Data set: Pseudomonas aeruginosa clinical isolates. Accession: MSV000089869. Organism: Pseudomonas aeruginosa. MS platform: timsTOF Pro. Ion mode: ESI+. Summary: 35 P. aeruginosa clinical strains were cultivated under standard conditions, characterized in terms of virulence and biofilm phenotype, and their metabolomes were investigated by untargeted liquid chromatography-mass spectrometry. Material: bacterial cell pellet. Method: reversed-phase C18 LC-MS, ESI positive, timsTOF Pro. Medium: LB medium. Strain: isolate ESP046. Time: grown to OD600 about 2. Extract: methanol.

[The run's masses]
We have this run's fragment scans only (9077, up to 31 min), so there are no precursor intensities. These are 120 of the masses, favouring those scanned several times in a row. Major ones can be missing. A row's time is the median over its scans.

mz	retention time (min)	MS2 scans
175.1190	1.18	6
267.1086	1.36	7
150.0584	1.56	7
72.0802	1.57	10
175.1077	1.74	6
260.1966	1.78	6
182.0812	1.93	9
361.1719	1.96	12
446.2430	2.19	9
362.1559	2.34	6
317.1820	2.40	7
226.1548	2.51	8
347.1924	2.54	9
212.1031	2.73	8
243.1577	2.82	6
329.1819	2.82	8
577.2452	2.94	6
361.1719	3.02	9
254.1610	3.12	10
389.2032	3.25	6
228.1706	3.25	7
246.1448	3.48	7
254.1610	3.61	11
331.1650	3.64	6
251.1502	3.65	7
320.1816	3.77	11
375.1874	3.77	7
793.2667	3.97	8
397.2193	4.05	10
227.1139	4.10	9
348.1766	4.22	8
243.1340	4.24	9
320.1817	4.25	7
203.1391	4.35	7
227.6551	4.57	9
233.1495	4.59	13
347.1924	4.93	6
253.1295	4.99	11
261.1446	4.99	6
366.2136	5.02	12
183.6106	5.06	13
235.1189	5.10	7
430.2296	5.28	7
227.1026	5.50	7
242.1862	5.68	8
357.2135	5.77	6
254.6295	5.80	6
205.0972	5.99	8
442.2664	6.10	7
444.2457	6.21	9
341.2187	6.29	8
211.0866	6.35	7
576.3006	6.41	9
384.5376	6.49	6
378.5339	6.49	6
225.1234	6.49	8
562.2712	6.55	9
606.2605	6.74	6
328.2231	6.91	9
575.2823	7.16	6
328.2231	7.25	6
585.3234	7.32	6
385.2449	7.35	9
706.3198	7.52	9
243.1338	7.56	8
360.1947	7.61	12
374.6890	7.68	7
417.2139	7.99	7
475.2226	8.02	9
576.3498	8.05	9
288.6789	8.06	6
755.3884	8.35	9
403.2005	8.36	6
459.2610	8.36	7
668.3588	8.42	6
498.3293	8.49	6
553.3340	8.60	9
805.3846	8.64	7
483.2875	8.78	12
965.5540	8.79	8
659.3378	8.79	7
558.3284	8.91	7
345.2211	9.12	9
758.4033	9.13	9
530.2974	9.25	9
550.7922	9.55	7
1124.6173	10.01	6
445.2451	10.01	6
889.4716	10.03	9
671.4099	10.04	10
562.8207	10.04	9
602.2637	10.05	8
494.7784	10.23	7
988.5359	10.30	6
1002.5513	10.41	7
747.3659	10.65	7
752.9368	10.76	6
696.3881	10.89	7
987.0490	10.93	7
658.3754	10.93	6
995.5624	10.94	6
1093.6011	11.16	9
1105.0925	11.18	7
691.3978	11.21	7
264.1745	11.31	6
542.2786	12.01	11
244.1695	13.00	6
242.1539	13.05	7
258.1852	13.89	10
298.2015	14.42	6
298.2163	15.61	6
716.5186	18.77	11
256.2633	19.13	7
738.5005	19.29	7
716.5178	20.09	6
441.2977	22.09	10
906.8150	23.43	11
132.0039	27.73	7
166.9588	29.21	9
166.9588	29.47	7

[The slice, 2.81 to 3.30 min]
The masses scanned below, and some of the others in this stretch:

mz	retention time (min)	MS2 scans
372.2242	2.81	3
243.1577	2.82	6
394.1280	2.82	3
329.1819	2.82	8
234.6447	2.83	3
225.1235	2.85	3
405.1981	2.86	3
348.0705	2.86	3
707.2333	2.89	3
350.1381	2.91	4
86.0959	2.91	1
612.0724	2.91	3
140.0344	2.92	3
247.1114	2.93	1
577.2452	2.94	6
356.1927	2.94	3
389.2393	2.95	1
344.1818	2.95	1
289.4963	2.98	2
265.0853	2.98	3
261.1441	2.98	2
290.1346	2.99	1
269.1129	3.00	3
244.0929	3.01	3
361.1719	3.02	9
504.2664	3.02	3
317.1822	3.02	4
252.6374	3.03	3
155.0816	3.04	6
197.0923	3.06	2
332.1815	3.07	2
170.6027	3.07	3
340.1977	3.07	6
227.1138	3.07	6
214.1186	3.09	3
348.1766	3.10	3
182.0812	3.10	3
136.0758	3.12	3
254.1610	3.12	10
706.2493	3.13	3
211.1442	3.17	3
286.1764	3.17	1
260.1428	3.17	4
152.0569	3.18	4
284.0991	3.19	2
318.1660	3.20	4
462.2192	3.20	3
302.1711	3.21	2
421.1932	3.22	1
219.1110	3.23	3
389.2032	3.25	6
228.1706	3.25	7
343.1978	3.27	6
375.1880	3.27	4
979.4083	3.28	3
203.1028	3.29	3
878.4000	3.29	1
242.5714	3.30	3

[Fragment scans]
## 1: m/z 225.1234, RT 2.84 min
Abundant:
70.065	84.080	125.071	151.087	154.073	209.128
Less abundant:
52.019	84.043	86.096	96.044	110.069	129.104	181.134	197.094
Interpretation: Composition C11H17N2O3+; not identified further.

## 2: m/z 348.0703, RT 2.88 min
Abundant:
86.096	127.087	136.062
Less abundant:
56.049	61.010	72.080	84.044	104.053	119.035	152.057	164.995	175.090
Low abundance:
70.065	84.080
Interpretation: [M+H]+ of C10H14N5O7P; probably 3'-AMP, Nc1ncnc2c1ncn2C1OC(CO)C(OP(=O)(O)O)C1O or a near isomer. Estimated probability 0.81.
Fragment ions:
56.049: C3H6N+
70.065: C4H8N+
72.080: C4H10N+
84.044: C4H6NO+
84.080: C5H10N+
86.096: C5H12N+
119.035: C5H3N4+
127.087: C6H11N2O+
136.062: C5H6N5+
152.057: C5H6N5O+

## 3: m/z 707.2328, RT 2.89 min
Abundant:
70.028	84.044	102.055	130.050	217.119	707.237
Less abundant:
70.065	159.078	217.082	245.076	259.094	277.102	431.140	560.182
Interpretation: Low-mass fragments fit 130.050 C5H8NO3+, 102.055 C4H8NO2+, 84.044 C4H6NO+, 70.065 C4H8N+, 70.028 C3H4NO+. No formula scored well. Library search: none.

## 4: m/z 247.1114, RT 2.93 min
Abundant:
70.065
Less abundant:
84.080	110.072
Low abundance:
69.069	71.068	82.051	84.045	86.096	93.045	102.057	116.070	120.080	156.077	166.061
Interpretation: Tentatively Prolyl-Methionine, CSCCC(NC(=O)C1CCCN1)C(=O)O or a related isomer (C10H18N2O3S, [M+H]+). Estimated probability 0.64. Likely class: Carboxylic acids and derivatives.
Fragment ions:
70.065: C4H8N+
84.080: C5H10N+
86.096: C5H12N+
93.045: C5H5N2+

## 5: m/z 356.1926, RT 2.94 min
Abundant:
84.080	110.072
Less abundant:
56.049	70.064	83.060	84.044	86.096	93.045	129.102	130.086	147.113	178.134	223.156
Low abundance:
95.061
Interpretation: Tentatively CC(C)CC(NC(=O)C(N)CO)C(=O)NC(Cc1cnc[nH]1)C(=O)O or a related isomer (C15H25N5O5, [M+H]+). Estimated probability 0.51. Likely class: Polypeptides.
Fragment ions:
56.049: C3H6N+
83.060: C4H7N2+
84.044: C4H6NO+
84.080: C5H10N+
86.096: C5H12N+
93.045: C5H5N2+
95.061: C5H7N2+
110.072: C5H8N3+
129.102: C6H13N2O+
130.086: C6H12NO2+
147.113: C6H15N2O2+
178.134: C10H16N3+
223.156: C11H19N4O+

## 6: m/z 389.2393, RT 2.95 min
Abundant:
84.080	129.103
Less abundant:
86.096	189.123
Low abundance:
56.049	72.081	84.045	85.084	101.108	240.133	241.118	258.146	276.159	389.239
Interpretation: C17H33N4O6+; most likely C17H32N4O6 as [M+H]+. No structure assigned. Estimated probability 0.96.
Fragment ions:
84.045: C4H6NO+
84.080: C5H10N+
86.096: C5H12N+
101.108: C5H13N2+
129.103: C6H13N2O+
189.123: C8H17N2O3+
389.239: C17H33N4O6+ precursor
Ranked candidates for C17H32N4O6 [M+H]+:
8% Lys-Glu-Ile, CCC(C)C(NC(=O)C(CCC(=O)O)NC(=O)C(N)CCCCN)C(=O)O
8% Lys-Glu-Leu, CC(C)CC(NC(=O)C(CCC(=O)O)NC(=O)C(N)CCCCN)C(=O)O
84% something else

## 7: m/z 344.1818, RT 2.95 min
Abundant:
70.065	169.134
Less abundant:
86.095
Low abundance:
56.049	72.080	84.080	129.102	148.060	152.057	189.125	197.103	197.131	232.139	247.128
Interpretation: [M+H]+ of C15H25N3O6; probably Pro-Val-Glu, CC(C)C(NC(=O)C1CCCN1)C(=O)NC(CCC(=O)O)C(=O)O or a near isomer. Estimated probability 0.70.
Fragment ions:
56.049: C3H6N+
70.065: C4H8N+
72.080: C4H10N+
84.080: C5H10N+
129.102: C6H13N2O+
148.060: C5H10NO4+
169.134: C9H17N2O+

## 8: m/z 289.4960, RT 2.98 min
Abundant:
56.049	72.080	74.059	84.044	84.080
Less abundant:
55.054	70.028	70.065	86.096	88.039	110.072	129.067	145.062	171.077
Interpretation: Low-mass fragments fit 88.039 C3H6NO2+, 84.044 C4H6NO+, 74.059 C3H8NO+, 72.080 C4H10N+, 70.065 C4H8N+, 70.028 C3H4NO+, 56.049 C3H6N+, 55.054 C4H7+. No formula scored well. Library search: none.

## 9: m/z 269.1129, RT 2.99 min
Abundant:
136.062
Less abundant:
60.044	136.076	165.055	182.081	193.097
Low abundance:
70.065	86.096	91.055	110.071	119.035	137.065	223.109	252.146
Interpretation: Composition C12H17N2O5+; not identified further. Estimated probability 1.00. Likely class: Carboxylic acids and derivatives.
Fragment ions:
60.044: C2H6NO+
70.065: C4H8N+
91.055: C7H7+
136.076: C8H10NO+
165.055: C9H9O3+
182.081: C9H12NO3+ (loss of C3H5NO2)
193.097: C10H13N2O2+ (loss of C2H4O3)

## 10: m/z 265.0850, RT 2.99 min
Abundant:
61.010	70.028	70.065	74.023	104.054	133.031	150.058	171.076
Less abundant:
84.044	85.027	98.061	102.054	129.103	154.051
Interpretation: Tentatively CSCCC(NC(=O)CC(N)C(=O)O)C(=O)O (C9H16N2O5S, [M+H]+). Estimated probability 0.65.
Fragment ions:
61.010: C2H5S+
70.028: C3H4NO+
70.065: C4H8N+
74.023: C2H4NO2+
84.044: C4H6NO+
98.061: C5H8NO+
102.054: C4H8NO2+
104.054: C4H10NS+
129.103: C6H13N2O+
133.031: C5H9O2S+
150.058: C5H12NO2S+
154.051: C7H8NO3+
171.076: C7H11N2O3+ (loss of C2H6O2S)
Ranked candidates for C9H16N2O5S [M+H]+:
65% CSCCC(NC(=O)CC(N)C(=O)O)C(=O)O
4% Asp-Met, CSCCC(NC(=O)C(N)CC(=O)O)C(=O)O
31% something else

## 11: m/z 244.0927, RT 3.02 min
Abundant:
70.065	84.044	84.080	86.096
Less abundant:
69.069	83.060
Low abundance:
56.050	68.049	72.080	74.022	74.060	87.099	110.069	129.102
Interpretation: Tentative composition C9H14N3O5+. May be an in-source fragment. Estimated probability 0.51.
Fragment ions:
56.050: C3H6N+
68.049: C4H6N+
69.069: C5H9+
70.065: C4H8N+
72.080: C4H10N+
74.060: C3H8NO+
83.060: C4H7N2+
84.044: C4H6NO+
84.080: C5H10N+
86.096: C5H12N+
129.102: C6H13N2O+

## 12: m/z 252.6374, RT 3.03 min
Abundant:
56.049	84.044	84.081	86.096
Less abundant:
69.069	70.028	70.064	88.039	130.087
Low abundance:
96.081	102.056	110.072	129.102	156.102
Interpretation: No formula scored well. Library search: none.

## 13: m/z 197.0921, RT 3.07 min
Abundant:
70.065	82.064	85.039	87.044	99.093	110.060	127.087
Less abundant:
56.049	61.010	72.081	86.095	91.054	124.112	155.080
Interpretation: Tentative composition C9H13N2O3+. Estimated probability 0.89.
Fragment ions:
56.049: C3H6N+
70.065: C4H8N+
72.081: C4H10N+
82.064: C5H8N+
85.039: C3H5N2O+
87.044: C4H7O2+
91.054: C7H7+
99.093: C5H11N2+ (loss of C4H2O3)
110.060: C6H8NO+ (loss of C3H5NO2)
127.087: C6H11N2O+ (loss of C3H2O2)
Ranked candidates for C9H12N2O3 [M+H]+:
5% CCCNc1c(NC(C)=O)c(=O)c1=O (in silico)
5% 1-acetyl-3-propylidenepiperazine-2,5-dione, CCC=C1NC(=O)CN(C(C)=O)C1=O
90% something else

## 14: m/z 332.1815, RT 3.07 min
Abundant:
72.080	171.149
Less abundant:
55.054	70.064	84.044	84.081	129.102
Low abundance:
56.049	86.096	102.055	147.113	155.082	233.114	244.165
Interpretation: C14H26N3O6+; most likely C14H25N3O6 as [M+H]+. No structure assigned. Estimated probability 0.99.
Fragment ions:
55.054: C4H7+
56.049: C3H6N+
72.080: C4H10N+
84.044: C4H6NO+
84.081: C5H10N+
86.096: C5H12N+
102.055: C4H8NO2+
129.102: C6H13N2O+
147.113: C6H15N2O2+
155.082: C7H11N2O2+
171.149: C9H19N2O+
233.114: C9H17N2O5+ (loss of C5H9NO)
244.165: C11H22N3O3+ (loss of C3H4O3)
Ranked candidates for C14H25N3O6 [M+H]+:
10% Val-Val-Asp, CC(C)C(N)C(=O)NC(C(=O)NC(CC(=O)O)C(=O)O)C(C)C
90% something else

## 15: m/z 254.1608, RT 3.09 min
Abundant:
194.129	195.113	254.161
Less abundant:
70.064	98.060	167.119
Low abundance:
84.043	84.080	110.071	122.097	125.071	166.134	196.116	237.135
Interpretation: Tentatively Verpacamide A, NC(N)=NCCCC1NC(=O)C2CCCN2C1=O or a related isomer (C11H19N5O2, [M+H]+). Estimated probability 0.58. Likely class: Carboxylic acids and derivatives.
Fragment ions:
70.064: C4H8N+
98.060: C5H8NO+
110.071: C5H8N3+
125.071: C6H9N2O+
166.134: C9H16N3+ (loss of C2H4N2O2)
167.119: C9H15N2O+ (loss of C2H5N3O)
194.129: C10H16N3O+ (loss of CH4N2O)
195.113: C10H15N2O2+ (loss of CH5N3)
237.135: C11H17N4O2+ (loss of NH3)
254.161: C11H20N5O2+ precursor

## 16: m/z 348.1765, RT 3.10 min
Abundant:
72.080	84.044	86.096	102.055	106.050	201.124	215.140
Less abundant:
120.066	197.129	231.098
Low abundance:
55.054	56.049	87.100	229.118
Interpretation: Tentatively Glu-Leu-Ser, CC(C)CC(NC(=O)C(N)CCC(=O)O)C(=O)NC(CO)C(=O)O or a related isomer (C14H25N3O7, [M+H]+). Estimated probability 0.50. Likely class: Polypeptides.
Fragment ions:
55.054: C4H7+
56.049: C3H6N+
72.080: C4H10N+
84.044: C4H6NO+
86.096: C5H12N+
102.055: C4H8NO2+
106.050: C3H8NO3+
120.066: C4H10NO3+
197.129: C10H17N2O2+
201.124: C9H17N2O3+
215.140: C10H19N2O3+
229.118: C10H17N2O4+
231.098: C9H15N2O5+
Ranked candidates for C14H25N3O7 [M+H]+:
4% Glu-Leu-Ser, CC(C)CC(NC(=O)C(N)CCC(=O)O)C(=O)NC(CO)C(=O)O
4% Leu-Glu-Ser, CC(C)CC(N)C(=O)NC(CCC(=O)O)C(=O)NC(CO)C(=O)O
4% Ile-Glu-Ser, CCC(C)C(N)C(=O)NC(CCC(=O)O)C(=O)NC(CO)C(=O)O
88% something else

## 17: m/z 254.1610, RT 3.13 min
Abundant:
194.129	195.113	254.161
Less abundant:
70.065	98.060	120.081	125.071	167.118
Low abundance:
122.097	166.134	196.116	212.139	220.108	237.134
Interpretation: Composition C11H20N5O2+; not identified further. Estimated probability 1.00. Likely class: Carboxylic acids and derivatives.
Fragment ions:
70.065: C4H8N+
98.060: C5H8NO+
120.081: C8H10N+
125.071: C6H9N2O+
166.134: C9H16N3+ (loss of C2H4N2O2)
167.118: C9H15N2O+ (loss of C2H5N3O)
194.129: C10H16N3O+ (loss of CH4N2O)
195.113: C10H15N2O2+ (loss of CH5N3)
237.134: C11H17N4O2+ (loss of NH3)
254.161: C11H20N5O2+ precursor

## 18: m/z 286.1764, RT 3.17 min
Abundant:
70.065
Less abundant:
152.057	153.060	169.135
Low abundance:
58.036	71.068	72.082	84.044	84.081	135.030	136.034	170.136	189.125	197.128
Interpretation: C13H24N3O4+; most likely C13H23N3O4 as [M+H]+. No structure assigned. This scan alone may not settle the call. Estimated probability 0.86.
Fragment ions:
70.065: C4H8N+
84.081: C5H10N+
197.128: C10H17N2O2+ (loss of C3H7NO2)
Ranked candidates for C13H23N3O4 [M+H]+:
16% Pro-Val-Ala, CC(NC(=O)C(NC(=O)C1CCCN1)C(C)C)C(=O)O
3% COC(=O)CNC(=O)C1CCCN1C(=O)C(N)C(C)C (in silico)
81% something else

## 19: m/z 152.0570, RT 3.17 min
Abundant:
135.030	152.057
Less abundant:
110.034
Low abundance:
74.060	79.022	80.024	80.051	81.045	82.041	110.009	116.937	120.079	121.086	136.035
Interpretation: Composition C5H6N5O+; not identified further. This scan alone may not settle the call. Estimated probability 0.98.
Fragment ions:
80.024: C3H2N3+ (loss of C2H4N2O)
81.045: C4H5N2+ (loss of CHN3O)
110.034: C4H4N3O+ (loss of CH2N2)
135.030: C5H3N4O+ (loss of NH3)
152.057: C5H6N5O+ precursor

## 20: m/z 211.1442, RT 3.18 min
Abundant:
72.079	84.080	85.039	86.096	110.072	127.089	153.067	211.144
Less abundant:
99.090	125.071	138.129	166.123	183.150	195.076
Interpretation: Composition C11H19N2O2+; not identified further. Estimated probability 0.94.
Fragment ions:
84.080: C5H10N+
85.039: C3H5N2O+
86.096: C5H12N+
125.071: C6H9N2O+ (loss of C5H10O)
138.129: C9H16N+ (loss of C2H3NO2)
153.067: C7H9N2O2+ (loss of C4H10)
166.123: C10H16NO+ (loss of CH3NO)
183.150: C10H19N2O+ (loss of CO)
211.144: C11H19N2O2+ precursor
Ranked candidates for C11H18N2O2 [M+H]+:
26% Cyclo(proline-leucine), CC(C)CC1NC(=O)C2CCCN2C1=O
3% 8-propan-2-yl-6,9-diazaspiro[4.5]decane-7,10-dione, CC(C)C1NC(=O)C2(CCCC2)NC1=O
71% something else

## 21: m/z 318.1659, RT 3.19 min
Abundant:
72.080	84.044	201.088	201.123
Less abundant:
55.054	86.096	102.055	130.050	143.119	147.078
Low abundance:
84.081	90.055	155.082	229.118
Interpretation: C13H24N3O6+; most likely C13H23N3O6 as [M+H]+. No structure assigned. Estimated probability 0.97. Likely class: Polypeptides.
Fragment ions:
55.054: C4H7+
72.080: C4H10N+
84.044: C4H6NO+
84.081: C5H10N+
86.096: C5H12N+
90.055: C3H8NO2+
102.055: C4H8NO2+
130.050: C5H8NO3+
143.119: C7H15N2O+
155.082: C7H11N2O2+
201.088: C8H13N2O4+
201.123: C9H17N2O3+
229.118: C10H17N2O4+ (loss of C3H7NO2)
Ranked candidates for C13H23N3O6 [M+H]+:
45% Val-Glu-Ala, CC(NC(=O)C(CCC(=O)O)NC(=O)C(N)C(C)C)C(=O)O
7% Val-Ala-Glu, CC(NC(=O)C(N)C(C)C)C(=O)NC(CCC(=O)O)C(=O)O
48% something else

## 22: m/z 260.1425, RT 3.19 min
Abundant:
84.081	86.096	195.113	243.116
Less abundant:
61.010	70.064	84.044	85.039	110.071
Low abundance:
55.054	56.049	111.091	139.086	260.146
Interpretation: C11H22N3O2S+; most likely C11H21N3O2S as [M+H]+. No structure assigned. Estimated probability 0.75.
Fragment ions:
55.054: C4H7+
56.049: C3H6N+
61.010: C2H5S+
84.044: C4H6NO+
84.081: C5H10N+
85.039: C3H5N2O+
86.096: C5H12N+
110.071: C5H8N3+
111.091: C6H11N2+
139.086: C7H11N2O+
195.113: C10H15N2O2+
243.116: C11H19N2O2S+ (loss of NH3)
260.146: C11H22N3O2S+ precursor
Ranked candidates for C11H21N3O2S [M+H]+:
10% CSCCC1NC(=O)C(CCCCN)NC1=O (in silico)
90% something else

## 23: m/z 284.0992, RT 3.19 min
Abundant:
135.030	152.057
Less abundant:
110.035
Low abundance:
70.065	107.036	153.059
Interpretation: C10H14N5O5+; most likely C10H13N5O5 as [M+H]+. No structure assigned. Estimated probability 0.98. Likely class: Purine nucleosides.
Fragment ions:
110.035: C4H4N3O+
135.030: C5H3N4O+
152.057: C5H6N5O+
Ranked candidates for C10H13N5O5 [M+H]+:
36% Guanosine, Nc1nc2c(ncn2C2OC(CO)C(O)C2O)c(=O)[nH]1
64% something else

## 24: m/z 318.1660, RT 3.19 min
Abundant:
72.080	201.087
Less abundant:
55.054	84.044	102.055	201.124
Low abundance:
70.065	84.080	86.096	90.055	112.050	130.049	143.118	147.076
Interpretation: C13H24N3O6+; most likely C13H23N3O6 as [M+H]+. No structure assigned. Estimated probability 0.98. Likely class: Polypeptides.
Fragment ions:
55.054: C4H7+
70.065: C4H8N+
72.080: C4H10N+
84.044: C4H6NO+
84.080: C5H10N+
86.096: C5H12N+
90.055: C3H8NO2+
102.055: C4H8NO2+
112.050: C4H6N3O+
130.049: C5H8NO3+
143.118: C7H15N2O+
147.076: C5H11N2O3+
201.087: C8H13N2O4+
201.124: C9H17N2O3+
Ranked candidates for C13H23N3O6 [M+H]+:
45% Val-Glu-Ala, CC(NC(=O)C(CCC(=O)O)NC(=O)C(N)C(C)C)C(=O)O
7% Val-Ala-Glu, CC(NC(=O)C(N)C(C)C)C(=O)NC(CCC(=O)O)C(=O)O
48% something else

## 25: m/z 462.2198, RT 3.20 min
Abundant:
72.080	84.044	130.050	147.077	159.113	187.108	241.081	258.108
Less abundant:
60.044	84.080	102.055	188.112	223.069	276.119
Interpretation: C18H32N5O9+; most likely C18H31N5O9 as [M+H]+. No structure assigned. Estimated probability 0.97.
Fragment ions:
60.044: C2H6NO+
72.080: C4H10N+
84.044: C4H6NO+
84.080: C5H10N+
102.055: C4H8NO2+
130.050: C5H8NO3+
147.077: C5H11N2O3+
159.113: C7H15N2O2+
187.108: C8H15N2O3+
241.081: C10H13N2O5+
258.108: C10H16N3O5+
276.119: C10H18N3O6+
Ranked candidates for C18H31N5O9 [M+H]+:
13% CC(C)C(NC(=O)C(N)CO)C(=O)NC(CCC(=O)O)C(=O)NC(CCC(N)=O)C(=O)O (in silico)
87% something else

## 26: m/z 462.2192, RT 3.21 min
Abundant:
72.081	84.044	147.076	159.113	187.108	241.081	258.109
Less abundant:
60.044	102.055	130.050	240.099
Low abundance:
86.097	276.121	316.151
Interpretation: C18H32N5O9+; most likely C18H31N5O9 as [M+H]+. No structure assigned. Estimated probability 0.98.
Fragment ions:
60.044: C2H6NO+
72.081: C4H10N+
84.044: C4H6NO+
86.097: C5H12N+
102.055: C4H8NO2+
130.050: C5H8NO3+
147.076: C5H11N2O3+
159.113: C7H15N2O2+
187.108: C8H15N2O3+
240.099: C12H16O5+•
241.081: C10H13N2O5+
258.109: C10H16N3O5+
316.151: C13H22N3O6+
Ranked candidates for C18H31N5O9 [M+H]+:
13% CC(C)C(NC(=O)C(N)CO)C(=O)NC(CCC(=O)O)C(=O)NC(CCC(N)=O)C(=O)O (in silico)
87% something else

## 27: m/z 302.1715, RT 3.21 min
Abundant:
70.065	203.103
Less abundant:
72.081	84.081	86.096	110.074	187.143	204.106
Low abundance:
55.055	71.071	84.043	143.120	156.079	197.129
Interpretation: C13H24N3O5+; most likely C13H23N3O5 as [M+H]+. No structure assigned. Estimated probability 0.96.
Fragment ions:
70.065: C4H8N+
72.081: C4H10N+
84.081: C5H10N+
86.096: C5H12N+
187.143: C9H19N2O2+
197.129: C10H17N2O2+
203.103: C8H15N2O4+ (loss of C5H9NO)

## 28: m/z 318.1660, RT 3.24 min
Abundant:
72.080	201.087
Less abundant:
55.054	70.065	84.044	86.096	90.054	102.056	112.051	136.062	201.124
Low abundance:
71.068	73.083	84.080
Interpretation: C13H24N3O6+; most likely C13H23N3O6 as [M+H]+. No structure assigned. Estimated probability 0.96. Likely class: Polypeptides.
Fragment ions:
55.054: C4H7+
70.065: C4H8N+
72.080: C4H10N+
84.044: C4H6NO+
84.080: C5H10N+
86.096: C5H12N+
90.054: C3H8NO2+
102.056: C4H8NO2+
112.051: C4H6N3O+
201.087: C8H13N2O4+
201.124: C9H17N2O3+
Ranked candidates for C13H23N3O6 [M+H]+:
45% Val-Glu-Ala, CC(NC(=O)C(CCC(=O)O)NC(=O)C(N)C(C)C)C(=O)O
7% Val-Ala-Glu, CC(NC(=O)C(N)C(C)C)C(=O)NC(CCC(=O)O)C(=O)O
48% something else

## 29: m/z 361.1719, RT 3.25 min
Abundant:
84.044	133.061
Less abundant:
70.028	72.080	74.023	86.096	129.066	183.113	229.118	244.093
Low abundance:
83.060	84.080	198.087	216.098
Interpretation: C14H25N4O7+; most likely C14H24N4O7 as [M+H]+. No structure assigned. Estimated probability 0.98.
Fragment ions:
70.028: C3H4NO+
72.080: C4H10N+
83.060: C4H7N2+
84.044: C4H6NO+
84.080: C5H10N+
86.096: C5H12N+
129.066: C5H9N2O2+
133.061: C4H9N2O3+
183.113: C9H15N2O2+
198.087: C8H12N3O3+
216.098: C8H14N3O4+
229.118: C10H17N2O4+
244.093: C9H14N3O5+

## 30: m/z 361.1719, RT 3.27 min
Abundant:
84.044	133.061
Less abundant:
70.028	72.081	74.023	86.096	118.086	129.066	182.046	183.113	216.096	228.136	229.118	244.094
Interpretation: C14H25N4O7+; most likely C14H24N4O7 as [M+H]+. No structure assigned. Estimated probability 0.97.
Fragment ions:
70.028: C3H4NO+
72.081: C4H10N+
74.023: C2H4NO2+
84.044: C4H6NO+
86.096: C5H12N+
118.086: C5H12NO2+
129.066: C5H9N2O2+
133.061: C4H9N2O3+
182.046: C8H8NO4+
183.113: C9H15N2O2+
229.118: C10H17N2O4+
244.094: C9H14N3O5+

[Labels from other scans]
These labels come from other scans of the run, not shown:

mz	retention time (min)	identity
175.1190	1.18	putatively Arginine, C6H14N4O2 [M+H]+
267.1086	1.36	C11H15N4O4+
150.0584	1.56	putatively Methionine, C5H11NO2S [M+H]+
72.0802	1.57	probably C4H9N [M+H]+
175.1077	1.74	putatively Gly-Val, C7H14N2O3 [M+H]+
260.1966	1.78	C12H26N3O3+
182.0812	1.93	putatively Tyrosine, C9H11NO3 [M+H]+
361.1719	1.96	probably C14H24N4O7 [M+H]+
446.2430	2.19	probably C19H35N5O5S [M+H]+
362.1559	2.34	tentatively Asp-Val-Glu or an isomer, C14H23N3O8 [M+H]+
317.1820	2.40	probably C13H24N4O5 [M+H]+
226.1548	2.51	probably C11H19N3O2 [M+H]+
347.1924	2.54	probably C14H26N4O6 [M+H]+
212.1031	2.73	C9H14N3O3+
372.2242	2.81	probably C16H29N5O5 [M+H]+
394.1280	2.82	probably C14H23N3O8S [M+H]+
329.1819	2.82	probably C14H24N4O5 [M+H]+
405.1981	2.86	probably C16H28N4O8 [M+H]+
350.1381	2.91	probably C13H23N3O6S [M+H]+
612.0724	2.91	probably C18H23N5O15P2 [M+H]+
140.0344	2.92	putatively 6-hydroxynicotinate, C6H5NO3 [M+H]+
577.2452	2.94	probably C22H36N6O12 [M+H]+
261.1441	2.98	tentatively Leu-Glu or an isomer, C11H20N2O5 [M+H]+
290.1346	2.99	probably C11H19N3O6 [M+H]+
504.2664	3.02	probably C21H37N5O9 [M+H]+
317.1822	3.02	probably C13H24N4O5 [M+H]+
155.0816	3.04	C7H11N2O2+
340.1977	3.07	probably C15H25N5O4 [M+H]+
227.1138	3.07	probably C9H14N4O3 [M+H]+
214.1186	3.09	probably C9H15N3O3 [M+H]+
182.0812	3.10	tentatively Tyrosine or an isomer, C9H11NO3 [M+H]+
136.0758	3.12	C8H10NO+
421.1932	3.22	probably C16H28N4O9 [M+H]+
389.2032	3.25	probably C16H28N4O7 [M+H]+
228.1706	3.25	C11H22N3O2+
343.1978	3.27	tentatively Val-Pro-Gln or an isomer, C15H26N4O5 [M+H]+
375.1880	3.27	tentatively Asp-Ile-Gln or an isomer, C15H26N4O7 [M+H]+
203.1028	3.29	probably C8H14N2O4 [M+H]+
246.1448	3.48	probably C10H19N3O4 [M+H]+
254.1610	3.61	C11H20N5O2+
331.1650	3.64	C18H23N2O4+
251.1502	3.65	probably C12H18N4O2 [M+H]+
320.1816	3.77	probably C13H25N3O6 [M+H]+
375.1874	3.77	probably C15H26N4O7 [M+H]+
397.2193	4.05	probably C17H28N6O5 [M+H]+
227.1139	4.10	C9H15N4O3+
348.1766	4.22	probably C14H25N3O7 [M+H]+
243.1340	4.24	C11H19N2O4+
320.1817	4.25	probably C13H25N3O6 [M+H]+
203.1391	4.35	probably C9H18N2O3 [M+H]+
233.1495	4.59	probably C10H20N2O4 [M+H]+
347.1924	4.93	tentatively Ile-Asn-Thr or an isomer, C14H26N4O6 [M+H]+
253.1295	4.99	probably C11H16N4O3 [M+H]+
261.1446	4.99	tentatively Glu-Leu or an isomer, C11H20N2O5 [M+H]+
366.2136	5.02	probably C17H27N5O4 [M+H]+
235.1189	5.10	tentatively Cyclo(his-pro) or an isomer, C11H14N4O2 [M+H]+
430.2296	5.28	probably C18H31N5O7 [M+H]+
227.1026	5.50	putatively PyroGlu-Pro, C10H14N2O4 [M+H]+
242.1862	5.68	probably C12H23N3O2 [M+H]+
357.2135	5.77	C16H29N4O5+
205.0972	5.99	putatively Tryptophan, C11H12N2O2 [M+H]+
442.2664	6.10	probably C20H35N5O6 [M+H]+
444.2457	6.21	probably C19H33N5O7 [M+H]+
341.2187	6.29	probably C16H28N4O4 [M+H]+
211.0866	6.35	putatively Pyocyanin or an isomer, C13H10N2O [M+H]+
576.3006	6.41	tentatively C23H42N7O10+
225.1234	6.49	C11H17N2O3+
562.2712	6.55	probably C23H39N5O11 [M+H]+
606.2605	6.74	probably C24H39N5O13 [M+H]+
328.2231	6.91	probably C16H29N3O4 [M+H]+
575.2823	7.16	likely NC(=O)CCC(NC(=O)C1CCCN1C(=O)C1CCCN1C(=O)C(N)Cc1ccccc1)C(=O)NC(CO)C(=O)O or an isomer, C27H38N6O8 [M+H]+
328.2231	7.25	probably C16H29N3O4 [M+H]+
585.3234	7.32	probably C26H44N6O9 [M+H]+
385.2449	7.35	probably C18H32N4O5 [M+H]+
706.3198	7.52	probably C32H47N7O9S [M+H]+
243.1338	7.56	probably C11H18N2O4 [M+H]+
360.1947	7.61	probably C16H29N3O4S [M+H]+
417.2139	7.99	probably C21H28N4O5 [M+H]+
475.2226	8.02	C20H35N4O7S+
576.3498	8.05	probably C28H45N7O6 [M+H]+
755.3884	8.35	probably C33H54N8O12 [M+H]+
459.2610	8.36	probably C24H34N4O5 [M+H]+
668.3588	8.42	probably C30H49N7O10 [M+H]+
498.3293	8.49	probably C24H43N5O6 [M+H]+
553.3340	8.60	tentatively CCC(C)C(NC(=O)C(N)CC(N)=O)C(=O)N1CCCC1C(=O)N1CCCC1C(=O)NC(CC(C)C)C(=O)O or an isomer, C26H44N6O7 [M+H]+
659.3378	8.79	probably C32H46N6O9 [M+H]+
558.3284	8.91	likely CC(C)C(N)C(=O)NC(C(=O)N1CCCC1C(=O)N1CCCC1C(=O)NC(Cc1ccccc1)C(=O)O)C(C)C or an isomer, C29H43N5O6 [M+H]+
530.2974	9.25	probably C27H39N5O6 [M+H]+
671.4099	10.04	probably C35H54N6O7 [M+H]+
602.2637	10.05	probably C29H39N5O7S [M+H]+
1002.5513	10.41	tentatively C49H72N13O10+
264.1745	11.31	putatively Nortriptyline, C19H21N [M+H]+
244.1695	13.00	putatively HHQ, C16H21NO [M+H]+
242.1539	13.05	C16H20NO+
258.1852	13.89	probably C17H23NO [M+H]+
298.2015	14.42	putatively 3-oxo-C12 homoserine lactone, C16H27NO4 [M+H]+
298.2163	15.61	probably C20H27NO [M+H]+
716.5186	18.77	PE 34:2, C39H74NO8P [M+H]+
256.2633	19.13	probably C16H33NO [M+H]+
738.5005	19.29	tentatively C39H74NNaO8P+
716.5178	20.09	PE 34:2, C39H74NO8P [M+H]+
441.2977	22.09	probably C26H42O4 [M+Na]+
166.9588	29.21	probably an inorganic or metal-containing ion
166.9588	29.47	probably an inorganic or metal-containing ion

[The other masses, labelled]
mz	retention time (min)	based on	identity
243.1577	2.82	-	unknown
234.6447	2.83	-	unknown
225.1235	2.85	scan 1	probably C11H17N2O3+
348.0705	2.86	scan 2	likely 3'-AMP or an isomer, C10H14N5O7P [M+H]+
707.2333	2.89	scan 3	unknown
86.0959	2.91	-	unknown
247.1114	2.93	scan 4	tentatively Prolyl-Methionine or an isomer, C10H18N2O3S [M+H]+
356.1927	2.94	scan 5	tentatively CC(C)CC(NC(=O)C(N)CO)C(=O)NC(Cc1cnc[nH]1)C(=O)O or an isomer, C15H25N5O5 [M+H]+
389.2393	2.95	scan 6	probably C17H32N4O6 [M+H]+
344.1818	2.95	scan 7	likely Pro-Val-Glu or an isomer, C15H25N3O6 [M+H]+
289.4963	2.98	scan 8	unknown
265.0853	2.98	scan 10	tentatively CSCCC(NC(=O)CC(N)C(=O)O)C(=O)O, C9H16N2O5S [M+H]+
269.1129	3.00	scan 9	C12H17N2O5+
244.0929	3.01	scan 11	tentatively C9H14N3O5+
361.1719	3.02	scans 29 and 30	probably C14H24N4O7 [M+H]+
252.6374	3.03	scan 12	unknown
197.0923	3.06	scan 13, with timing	probably [M+H-NH3]+ of the molecule that gives 214.1186 (C9H15N3O3)
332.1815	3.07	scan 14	probably C14H25N3O6 [M+H]+
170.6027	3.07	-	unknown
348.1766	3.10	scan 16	tentatively Glu-Leu-Ser or an isomer, C14H25N3O7 [M+H]+
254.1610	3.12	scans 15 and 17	tentatively Verpacamide A or an isomer, C11H19N5O2 [M+H]+
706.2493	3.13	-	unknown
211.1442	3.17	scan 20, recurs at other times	C11H19N2O2+ (perhaps background, or a peak's tail)
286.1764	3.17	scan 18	probably C13H23N3O4 [M+H]+
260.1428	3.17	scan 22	probably C11H21N3O2S [M+H]+
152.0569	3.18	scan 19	probably C5H6N5O+
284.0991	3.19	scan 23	probably C10H13N5O5 [M+H]+
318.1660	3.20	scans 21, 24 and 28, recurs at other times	probably C13H23N3O6 [M+H]+ (perhaps background, or a peak's tail)
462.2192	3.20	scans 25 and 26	probably C18H31N5O9 [M+H]+
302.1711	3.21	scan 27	probably C13H23N3O5 [M+H]+
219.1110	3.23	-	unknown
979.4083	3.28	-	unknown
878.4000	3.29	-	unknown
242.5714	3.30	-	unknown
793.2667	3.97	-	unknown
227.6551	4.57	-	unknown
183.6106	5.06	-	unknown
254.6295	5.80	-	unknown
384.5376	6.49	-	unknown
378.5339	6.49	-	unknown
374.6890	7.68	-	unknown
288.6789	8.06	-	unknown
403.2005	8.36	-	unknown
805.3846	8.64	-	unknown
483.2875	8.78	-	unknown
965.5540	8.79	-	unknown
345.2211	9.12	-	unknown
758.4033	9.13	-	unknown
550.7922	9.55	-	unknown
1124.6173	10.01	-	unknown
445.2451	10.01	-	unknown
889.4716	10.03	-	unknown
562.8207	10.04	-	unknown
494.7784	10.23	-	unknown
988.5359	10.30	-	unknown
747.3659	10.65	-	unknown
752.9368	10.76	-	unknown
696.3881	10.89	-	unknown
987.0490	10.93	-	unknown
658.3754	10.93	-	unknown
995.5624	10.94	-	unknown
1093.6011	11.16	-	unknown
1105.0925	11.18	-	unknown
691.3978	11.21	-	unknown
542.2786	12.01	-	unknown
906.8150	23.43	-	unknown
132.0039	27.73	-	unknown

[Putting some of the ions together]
- At 3.09 min, 2 masses probably come from one molecule, C9H15N3O3: 214.1186 [M+H]+ and 197.0923 [M+H-NH3]+.